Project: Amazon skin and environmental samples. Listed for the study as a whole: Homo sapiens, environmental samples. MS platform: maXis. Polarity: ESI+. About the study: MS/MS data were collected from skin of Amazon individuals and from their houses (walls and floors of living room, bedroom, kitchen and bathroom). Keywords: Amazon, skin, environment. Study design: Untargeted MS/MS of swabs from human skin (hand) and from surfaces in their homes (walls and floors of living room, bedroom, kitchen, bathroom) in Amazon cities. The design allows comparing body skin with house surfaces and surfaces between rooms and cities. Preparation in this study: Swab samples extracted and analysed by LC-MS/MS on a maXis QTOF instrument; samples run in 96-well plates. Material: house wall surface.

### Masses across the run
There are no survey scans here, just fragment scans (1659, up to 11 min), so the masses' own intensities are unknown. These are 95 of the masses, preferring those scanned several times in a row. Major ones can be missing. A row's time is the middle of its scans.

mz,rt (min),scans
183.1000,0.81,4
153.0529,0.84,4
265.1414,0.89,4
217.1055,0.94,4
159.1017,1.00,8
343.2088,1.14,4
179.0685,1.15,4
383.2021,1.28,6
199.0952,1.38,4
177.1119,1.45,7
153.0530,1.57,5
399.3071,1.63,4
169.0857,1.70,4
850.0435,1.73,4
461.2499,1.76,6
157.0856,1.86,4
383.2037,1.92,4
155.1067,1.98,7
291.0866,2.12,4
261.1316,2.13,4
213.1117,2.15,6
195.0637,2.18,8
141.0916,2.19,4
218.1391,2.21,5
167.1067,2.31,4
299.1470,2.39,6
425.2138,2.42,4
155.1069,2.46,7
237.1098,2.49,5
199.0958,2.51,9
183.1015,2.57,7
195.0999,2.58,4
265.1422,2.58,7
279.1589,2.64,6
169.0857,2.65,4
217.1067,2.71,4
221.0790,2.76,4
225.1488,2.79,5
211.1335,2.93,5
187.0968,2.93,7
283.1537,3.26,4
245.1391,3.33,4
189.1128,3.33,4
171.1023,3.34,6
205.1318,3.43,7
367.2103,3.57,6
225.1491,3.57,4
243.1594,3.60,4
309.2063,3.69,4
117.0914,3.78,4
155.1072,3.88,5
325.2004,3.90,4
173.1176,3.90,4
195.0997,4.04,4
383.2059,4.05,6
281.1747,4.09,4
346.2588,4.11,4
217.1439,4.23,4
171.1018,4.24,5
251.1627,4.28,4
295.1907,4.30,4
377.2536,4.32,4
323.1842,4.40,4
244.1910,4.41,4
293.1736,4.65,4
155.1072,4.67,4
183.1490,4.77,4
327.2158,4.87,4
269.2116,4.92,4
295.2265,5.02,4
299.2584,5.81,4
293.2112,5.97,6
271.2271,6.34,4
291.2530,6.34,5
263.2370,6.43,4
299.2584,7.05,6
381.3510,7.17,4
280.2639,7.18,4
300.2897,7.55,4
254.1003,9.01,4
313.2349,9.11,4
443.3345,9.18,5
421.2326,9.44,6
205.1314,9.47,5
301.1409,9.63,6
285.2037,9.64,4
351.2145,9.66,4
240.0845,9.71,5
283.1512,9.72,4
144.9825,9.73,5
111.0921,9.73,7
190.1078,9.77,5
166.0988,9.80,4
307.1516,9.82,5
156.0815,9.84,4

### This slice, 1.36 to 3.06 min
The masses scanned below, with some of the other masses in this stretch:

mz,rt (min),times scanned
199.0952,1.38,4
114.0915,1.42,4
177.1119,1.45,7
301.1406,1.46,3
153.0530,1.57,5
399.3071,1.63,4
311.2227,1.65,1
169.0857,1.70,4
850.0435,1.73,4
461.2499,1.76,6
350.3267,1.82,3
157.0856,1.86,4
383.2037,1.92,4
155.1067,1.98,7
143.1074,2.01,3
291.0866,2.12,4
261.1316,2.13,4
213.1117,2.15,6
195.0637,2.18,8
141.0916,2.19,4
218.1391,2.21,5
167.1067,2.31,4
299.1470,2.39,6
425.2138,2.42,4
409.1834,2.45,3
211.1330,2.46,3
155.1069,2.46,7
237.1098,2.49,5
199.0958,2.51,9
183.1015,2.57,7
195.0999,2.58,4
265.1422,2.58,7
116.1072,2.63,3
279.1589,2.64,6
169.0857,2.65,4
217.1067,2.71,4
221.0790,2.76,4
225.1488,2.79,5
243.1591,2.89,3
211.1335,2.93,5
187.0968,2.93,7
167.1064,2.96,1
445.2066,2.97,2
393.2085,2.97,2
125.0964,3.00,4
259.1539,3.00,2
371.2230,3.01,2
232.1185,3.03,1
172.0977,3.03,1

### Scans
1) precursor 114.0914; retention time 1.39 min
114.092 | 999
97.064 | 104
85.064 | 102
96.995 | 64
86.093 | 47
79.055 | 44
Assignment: Ion formula C6H12NO+; adduct and structure open.
Peak assignments: 79.055 C6H7+ | 85.064 C5H9O+ | 97.064 C6H9O+ | 114.092 C6H12NO+ precursor

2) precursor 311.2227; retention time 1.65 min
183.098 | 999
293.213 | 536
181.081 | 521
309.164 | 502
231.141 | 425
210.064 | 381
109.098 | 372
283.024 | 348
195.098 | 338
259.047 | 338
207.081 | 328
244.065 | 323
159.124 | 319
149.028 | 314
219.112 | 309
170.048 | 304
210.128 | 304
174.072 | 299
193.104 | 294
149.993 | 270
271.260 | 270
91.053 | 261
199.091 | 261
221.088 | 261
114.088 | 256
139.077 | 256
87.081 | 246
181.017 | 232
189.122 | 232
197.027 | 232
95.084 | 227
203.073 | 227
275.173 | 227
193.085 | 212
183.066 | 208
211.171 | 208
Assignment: Best ion formula, uncertain: C18H31O4+. Some main peaks are unassigned, so the spectrum may be mixed.

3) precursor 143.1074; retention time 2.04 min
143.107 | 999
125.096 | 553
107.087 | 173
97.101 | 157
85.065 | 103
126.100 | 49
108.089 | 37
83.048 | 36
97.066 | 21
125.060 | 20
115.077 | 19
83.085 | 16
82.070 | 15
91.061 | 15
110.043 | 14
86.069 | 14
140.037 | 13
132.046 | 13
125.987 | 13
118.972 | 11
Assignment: Ion C8H15O2+, likely [M+H]+ of C8H14O2; structure open.
Ranked candidates for C8H14O2 [M+H]+: gamma-Octanolactone, CCCCC1CCC(=O)O1 (0.10) | 3,6-Octanedione, CCC(=O)CCC(=O)CC (0.04) | 6-methylheptane-2,5-dione, CC(=O)CCC(=O)C(C)C (0.04) | 3-methylheptane-2,6-dione, CC(=O)CCC(C)C(C)=O (0.03) | 2,5-Octanedione, CCCC(=O)CCC(C)=O (0.03) | not listed (0.76)
Peak assignments: 85.065 C5H9O+ | 97.101 C7H13+ | 107.087 C8H11+ | 125.096 C8H13O+ | 143.107 C8H15O2+ precursor

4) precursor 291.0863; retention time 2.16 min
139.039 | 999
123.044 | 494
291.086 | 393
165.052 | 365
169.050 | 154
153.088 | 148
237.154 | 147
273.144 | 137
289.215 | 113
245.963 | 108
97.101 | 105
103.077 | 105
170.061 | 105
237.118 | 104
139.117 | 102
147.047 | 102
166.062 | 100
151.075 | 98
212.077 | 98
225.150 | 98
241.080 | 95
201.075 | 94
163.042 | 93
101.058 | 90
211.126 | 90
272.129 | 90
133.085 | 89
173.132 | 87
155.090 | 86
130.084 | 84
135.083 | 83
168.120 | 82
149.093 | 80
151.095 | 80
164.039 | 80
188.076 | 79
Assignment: Ion formula C15H15O6+; adduct and structure open.
Ranked candidates for C15H14O6 [M+H]+: epicatechin, Oc1cc(O)c2c(c1)OC(c1ccc(O)c(O)c1)C(O)C2 (0.24) | 2-(2,3-dihydroxyphenyl)-3,4-dihydro-2H-chromene-3,5,7-triol, Oc1cc(O)c2c(c1)OC(c1cccc(O)c1O)C(O)C2 (0.03) | not listed (0.73)
Peak assignments: 123.044 C7H7O2+ | 139.039 C7H7O3+ | 151.075 C9H11O2+ | 169.050 C8H9O4+ | 291.086 C15H15O6+ precursor

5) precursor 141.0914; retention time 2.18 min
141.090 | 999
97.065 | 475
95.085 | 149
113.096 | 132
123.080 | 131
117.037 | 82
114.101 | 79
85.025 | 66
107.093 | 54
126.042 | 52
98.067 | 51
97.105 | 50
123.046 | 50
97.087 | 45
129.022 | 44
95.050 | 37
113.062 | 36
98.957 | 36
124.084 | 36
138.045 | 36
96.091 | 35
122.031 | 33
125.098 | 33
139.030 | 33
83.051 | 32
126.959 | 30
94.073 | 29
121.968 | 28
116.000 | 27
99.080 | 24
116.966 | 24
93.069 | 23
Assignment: Ion formula C8H13O2+; adduct and structure open.
Ranked candidates for C8H12O2 [M+H]+: Dimedone, CC1(C)CC(=O)CC(=O)C1 (0.07) | 1-methyl-8-oxabicyclo[3.2.1]oct-6-en-3-ol, CC12C=CC(CC(O)C1)O2 (0.07) | not listed (0.86)
Peak assignments: 93.069 C7H9+ | 95.050 C6H7O+ | 95.085 C7H11+ | 97.065 C6H9O+ | 99.080 C6H11O+ | 113.096 C7H13O+ | 123.080 C8H11O+ | 141.090 C8H13O2+ precursor

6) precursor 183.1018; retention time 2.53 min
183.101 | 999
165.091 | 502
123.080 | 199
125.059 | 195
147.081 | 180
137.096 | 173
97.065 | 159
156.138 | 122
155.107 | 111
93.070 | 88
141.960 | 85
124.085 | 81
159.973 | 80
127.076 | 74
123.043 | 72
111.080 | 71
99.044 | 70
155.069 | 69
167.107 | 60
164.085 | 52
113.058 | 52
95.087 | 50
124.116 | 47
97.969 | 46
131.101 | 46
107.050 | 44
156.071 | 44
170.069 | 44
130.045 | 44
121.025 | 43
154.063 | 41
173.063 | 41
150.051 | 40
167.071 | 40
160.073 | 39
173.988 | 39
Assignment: Ion formula C10H15O3+; adduct and structure open.
Peak assignments: 93.070 C7H9+ | 97.065 C6H9O+ | 99.044 C5H7O2+ | 107.050 C7H7O+ | 111.080 C7H11O+ | 123.080 C8H11O+ | 125.059 C7H9O2+ | 127.076 C7H11O2+ | 137.096 C9H13O+ | 147.081 C10H11O+ | 155.107 C9H15O2+ | 165.091 C10H13O2+ | 167.071 C9H11O3+ | 183.101 C10H15O3+ precursor

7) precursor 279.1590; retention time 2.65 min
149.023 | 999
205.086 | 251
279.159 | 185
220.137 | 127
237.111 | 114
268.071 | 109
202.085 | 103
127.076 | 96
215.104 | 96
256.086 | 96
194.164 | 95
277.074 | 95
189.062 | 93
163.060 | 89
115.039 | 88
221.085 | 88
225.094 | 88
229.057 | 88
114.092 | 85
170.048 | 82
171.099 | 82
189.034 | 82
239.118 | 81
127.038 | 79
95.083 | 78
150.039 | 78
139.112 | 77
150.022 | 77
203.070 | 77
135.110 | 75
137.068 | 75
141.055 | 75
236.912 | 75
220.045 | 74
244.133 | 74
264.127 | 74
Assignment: Ion C16H23O4+, likely [M+H]+ of C16H22O4; structure open. Class: Benzene and substituted derivatives.
Ranked candidates for C16H22O4 [M+H]+: Dibutyl phthalate, CCCCOC(=O)c1ccccc1C(=O)OCCCC (0.32) | Butyl isobutyl phthalate, CCCCOC(=O)c1ccccc1C(=O)OCC(C)C (0.05) | Diisobutyl phthalate, CC(C)COC(=O)c1ccccc1C(=O)OCC(C)C (0.04) | not listed (0.59)
Peak assignments: 115.039 C5H7O3+ | 127.038 C6H7O3+ | 139.112 C9H15O+ | 141.055 C7H9O3+ | 149.023 C8H5O3+ | 205.086 C12H13O3+ | 237.111 C13H17O4+ | 279.159 C16H23O4+ precursor

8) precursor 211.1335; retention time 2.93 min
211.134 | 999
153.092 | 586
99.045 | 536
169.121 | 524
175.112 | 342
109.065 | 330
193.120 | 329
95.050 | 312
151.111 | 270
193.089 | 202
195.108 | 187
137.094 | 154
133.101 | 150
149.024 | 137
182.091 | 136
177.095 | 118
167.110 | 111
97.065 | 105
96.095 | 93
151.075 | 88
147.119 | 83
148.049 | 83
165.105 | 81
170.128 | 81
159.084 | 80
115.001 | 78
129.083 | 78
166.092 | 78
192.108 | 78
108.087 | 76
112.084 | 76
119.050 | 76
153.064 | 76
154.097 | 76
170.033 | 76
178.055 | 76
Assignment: Ion formula C12H19O3+; adduct and structure open.
Peak assignments: 95.050 C6H7O+ | 97.065 C6H9O+ | 99.045 C5H7O2+ | 109.065 C7H9O+ | 133.101 C10H13+ | 151.075 C9H11O2+ | 151.111 C10H15O+ | 153.092 C9H13O2+ | 169.121 C10H17O2+ | 175.112 C12H15O+ | 211.134 C12H19O3+ precursor

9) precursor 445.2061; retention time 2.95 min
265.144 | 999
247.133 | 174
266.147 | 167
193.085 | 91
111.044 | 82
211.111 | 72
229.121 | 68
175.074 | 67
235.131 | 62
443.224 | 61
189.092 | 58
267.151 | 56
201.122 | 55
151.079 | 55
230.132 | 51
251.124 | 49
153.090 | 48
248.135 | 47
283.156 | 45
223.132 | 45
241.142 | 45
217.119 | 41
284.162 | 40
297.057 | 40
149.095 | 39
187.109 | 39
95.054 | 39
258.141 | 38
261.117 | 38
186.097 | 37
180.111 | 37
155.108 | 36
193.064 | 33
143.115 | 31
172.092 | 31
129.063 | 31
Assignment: Ion formula C21H33O10+; adduct and structure open. This scan alone may not settle the call.
Ranked candidates for C21H32O10 [M+H]+: dihydrophaseic acid 4-O-glucoside, CC(C=CC1(O)C2(C)COC1(C)CC(OC1OC(CO)C(O)C(O)C1O)C2)=CC(=O)O (0.16) | not listed (0.84)
Peak assignments: 111.044 C6H7O2+ | 193.085 C11H13O3+ | 211.111 C15H15O+ | 223.132 C13H19O3+ | 229.121 C15H17O2+ | 247.133 C15H19O3+ | 265.144 C15H21O4+

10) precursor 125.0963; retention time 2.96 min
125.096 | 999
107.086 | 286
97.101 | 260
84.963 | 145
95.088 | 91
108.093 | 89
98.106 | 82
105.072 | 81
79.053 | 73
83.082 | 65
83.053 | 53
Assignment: Ion formula C8H13O+; adduct and structure open.
Peak assignments: 97.101 C7H13+ | 107.086 C8H11+ | 125.096 C8H13O+ precursor

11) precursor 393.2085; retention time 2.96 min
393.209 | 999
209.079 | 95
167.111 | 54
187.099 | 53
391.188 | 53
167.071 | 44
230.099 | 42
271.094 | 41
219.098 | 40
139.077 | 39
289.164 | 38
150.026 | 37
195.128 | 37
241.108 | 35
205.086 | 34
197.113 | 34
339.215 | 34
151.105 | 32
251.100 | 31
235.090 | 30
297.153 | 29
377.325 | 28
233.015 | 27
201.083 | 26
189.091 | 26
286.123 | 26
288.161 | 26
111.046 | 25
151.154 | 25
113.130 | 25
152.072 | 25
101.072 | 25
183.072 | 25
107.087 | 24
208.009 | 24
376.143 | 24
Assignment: Best ion formula, uncertain: C16H34NaO9+. This ion alone may not settle the call.

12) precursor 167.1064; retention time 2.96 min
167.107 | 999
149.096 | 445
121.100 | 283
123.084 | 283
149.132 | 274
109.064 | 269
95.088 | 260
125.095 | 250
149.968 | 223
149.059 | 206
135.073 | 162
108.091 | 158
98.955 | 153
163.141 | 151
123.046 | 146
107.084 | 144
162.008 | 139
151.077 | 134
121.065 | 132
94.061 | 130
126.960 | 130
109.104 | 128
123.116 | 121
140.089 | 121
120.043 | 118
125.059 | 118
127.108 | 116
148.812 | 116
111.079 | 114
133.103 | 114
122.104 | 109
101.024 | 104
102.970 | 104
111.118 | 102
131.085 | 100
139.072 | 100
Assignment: Ion formula C10H15O2+; adduct and structure open.

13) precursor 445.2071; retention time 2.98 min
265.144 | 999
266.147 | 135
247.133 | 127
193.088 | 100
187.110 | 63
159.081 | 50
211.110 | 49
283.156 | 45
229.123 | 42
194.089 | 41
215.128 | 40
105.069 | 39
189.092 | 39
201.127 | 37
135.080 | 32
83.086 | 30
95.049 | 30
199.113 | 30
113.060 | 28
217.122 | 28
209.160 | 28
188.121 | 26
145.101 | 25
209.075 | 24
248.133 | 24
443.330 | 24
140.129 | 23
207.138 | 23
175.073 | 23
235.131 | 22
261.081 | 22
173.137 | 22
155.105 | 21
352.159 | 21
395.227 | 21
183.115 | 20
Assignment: C21H32O10, [M+H]+: CC(C=CC1(O)C2(C)COC1(C)CC(OC1OC(CO)C(O)C(O)C1O)C2)=CC(=O)O or an isomer (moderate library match). Class: Prenol lipids.
Peak assignments: 95.049 C6H7O+ | 105.069 C8H9+ | 135.080 C9H11O+ | 145.101 C11H13+ | 159.081 C11H11O+ | 189.092 C12H13O2+ | 201.127 C14H17O+ | 217.122 C14H17O2+ | 229.123 C15H17O2+ | 247.133 C15H19O3+ | 265.144 C15H21O4+

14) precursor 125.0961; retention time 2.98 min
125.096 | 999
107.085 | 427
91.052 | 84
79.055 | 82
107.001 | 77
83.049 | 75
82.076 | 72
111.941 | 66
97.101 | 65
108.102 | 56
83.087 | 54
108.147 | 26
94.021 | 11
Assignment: Ion formula C8H13O+; adduct and structure open. This scan alone may not settle the call.
Ranked candidates for C8H12O [M+H]+: 2,5,5-trimethylcyclopent-2-en-1-one, CC1=CCC(C)(C)C1=O (0.04) | 2,3-Dimethyl-2-cyclohexen-1-one, CC1=C(C)C(=O)CCC1 (0.03) | 3,5-dimethylhexa-2,4-dienal, CC(C)=CC(C)=CC=O (0.03) | CC1=C(C=O)C(C)CC1 (in silico) (0.03) | not listed (0.87)
Peak assignments: 79.055 C6H7+ | 83.049 C5H7O+ | 97.101 C7H13+ | 107.085 C8H11+ | 125.096 C8H13O+ precursor

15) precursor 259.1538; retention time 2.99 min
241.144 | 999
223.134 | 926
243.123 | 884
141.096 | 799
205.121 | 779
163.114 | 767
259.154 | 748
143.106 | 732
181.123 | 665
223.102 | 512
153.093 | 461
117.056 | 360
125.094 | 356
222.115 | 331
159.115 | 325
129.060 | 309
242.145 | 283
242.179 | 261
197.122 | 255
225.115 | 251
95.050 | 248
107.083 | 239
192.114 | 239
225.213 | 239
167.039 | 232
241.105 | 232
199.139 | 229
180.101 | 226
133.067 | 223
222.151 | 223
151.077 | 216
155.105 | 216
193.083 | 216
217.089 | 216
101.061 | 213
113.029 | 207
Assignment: Best ion formula, uncertain: C13H23O5+. Some main peaks are unassigned, so the spectrum may be mixed.

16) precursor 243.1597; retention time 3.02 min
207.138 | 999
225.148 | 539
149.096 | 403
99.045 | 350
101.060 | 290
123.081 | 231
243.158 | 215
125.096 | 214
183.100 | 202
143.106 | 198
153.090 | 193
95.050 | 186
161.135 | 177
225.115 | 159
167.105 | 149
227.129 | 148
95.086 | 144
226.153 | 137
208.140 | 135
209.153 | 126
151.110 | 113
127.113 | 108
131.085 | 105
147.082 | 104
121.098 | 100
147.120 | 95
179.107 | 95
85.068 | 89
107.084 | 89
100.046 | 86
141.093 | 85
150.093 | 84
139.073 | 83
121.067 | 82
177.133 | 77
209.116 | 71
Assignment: Ion C13H23O4+, likely [M+H]+ of C13H22O4; structure open.
Peak assignments: 95.050 C6H7O+ | 95.086 C7H11+ | 99.045 C5H7O2+ | 101.060 C5H9O2+ | 123.081 C8H11O+ | 125.096 C8H13O+ | 127.113 C8H15O+ | 131.085 C10H11+ | 143.106 C8H15O2+ | 149.096 C10H13O+ | 153.090 C9H13O2+ | 179.107 C11H15O2+ | 207.138 C13H19O2+ | 209.116 C12H17O3+ | 225.148 C13H21O3+ | 227.129 C12H19O4+ | 243.158 C13H23O4+ precursor

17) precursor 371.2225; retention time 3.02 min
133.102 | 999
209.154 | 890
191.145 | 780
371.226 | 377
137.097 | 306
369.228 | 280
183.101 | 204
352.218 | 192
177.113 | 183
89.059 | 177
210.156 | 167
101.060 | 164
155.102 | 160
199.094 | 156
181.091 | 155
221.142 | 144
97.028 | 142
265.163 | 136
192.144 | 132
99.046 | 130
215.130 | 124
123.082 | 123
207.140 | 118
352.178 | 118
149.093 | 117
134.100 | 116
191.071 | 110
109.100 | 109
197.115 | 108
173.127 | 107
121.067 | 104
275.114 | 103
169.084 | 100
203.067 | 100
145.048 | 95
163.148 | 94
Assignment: Ion formula C23H31O4+; adduct and structure open.

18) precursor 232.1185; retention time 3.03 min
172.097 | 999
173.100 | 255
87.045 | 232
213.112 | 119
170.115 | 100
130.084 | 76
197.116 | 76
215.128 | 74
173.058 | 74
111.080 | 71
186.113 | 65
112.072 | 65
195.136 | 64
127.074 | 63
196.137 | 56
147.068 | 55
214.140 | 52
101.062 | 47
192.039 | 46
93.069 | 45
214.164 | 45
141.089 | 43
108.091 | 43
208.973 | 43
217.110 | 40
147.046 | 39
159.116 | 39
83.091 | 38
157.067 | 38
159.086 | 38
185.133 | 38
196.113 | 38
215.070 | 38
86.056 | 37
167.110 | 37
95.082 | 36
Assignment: Ion C10H18NO5+, likely [M+H]+ of C10H17NO5; structure open.
Peak assignments: 87.045 C4H7O2+ | 93.069 C7H9+ | 111.080 C7H11O+ | 172.097 C8H14NO3+ | 186.113 C9H16NO3+

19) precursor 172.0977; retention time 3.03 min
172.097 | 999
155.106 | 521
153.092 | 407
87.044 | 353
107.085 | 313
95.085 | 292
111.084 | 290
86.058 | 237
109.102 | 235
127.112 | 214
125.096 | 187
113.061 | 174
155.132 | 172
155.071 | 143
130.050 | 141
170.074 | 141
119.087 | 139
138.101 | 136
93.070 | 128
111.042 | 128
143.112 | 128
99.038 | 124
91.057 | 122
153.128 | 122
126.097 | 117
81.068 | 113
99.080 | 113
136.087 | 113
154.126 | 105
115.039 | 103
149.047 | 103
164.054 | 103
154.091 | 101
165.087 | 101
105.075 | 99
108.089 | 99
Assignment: Ion C8H14NO3+, likely [M+H]+ of C8H13NO3; structure open.

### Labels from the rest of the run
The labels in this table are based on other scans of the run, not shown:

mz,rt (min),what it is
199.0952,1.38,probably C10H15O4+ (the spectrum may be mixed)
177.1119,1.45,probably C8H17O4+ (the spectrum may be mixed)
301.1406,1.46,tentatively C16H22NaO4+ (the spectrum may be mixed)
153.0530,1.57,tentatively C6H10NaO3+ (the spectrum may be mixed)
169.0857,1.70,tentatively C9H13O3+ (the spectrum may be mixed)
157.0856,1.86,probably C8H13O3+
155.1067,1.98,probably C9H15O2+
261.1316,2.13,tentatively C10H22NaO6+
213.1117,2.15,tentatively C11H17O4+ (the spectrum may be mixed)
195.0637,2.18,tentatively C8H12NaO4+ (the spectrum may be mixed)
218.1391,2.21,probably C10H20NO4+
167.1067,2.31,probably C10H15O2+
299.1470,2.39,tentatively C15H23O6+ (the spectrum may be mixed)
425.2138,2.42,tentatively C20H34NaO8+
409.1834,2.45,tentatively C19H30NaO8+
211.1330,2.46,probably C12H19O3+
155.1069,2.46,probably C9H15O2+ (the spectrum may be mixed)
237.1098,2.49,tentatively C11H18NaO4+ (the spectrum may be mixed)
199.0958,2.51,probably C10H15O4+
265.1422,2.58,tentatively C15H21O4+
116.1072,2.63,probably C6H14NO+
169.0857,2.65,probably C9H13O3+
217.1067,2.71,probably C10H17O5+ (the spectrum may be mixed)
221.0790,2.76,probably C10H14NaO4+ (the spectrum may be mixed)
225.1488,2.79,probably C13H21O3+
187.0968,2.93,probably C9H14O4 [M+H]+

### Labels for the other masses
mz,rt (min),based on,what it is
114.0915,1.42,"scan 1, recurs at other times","C6H12NO+ (perhaps background, or a peak's tail)"
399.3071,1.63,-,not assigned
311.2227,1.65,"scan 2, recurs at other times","tentatively C18H31O4+ (the spectrum may be mixed) (perhaps background, or a peak's tail)"
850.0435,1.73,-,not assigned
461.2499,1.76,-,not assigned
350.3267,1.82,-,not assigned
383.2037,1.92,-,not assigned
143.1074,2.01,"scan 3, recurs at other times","probably C8H14O2 [M+H]+ (perhaps background, or a peak's tail)"
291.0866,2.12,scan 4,C15H15O6+
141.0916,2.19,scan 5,C8H13O2+
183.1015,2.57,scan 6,C10H15O3+
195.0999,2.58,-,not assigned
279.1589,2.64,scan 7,probably C16H22O4 [M+H]+
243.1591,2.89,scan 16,probably C13H22O4 [M+H]+
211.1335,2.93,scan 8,C12H19O3+
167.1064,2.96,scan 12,probably C10H15O2+
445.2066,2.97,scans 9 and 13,"tentatively CC(C=CC1(O)C2(C)COC1(C)CC(OC1OC(CO)C(O)C(O)C1O)C2)=CC(=O)O or an isomer, C21H32O10 [M+H]+"
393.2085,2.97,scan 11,tentatively C16H34NaO9+
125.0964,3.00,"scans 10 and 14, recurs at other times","C8H13O+ (perhaps background, or a peak's tail)"
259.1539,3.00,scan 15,tentatively C13H23O5+ (the spectrum may be mixed)
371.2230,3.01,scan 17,probably C23H31O4+
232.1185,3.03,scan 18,probably C10H17NO5 [M+H]+
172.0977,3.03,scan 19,probably C8H13NO3 [M+H]+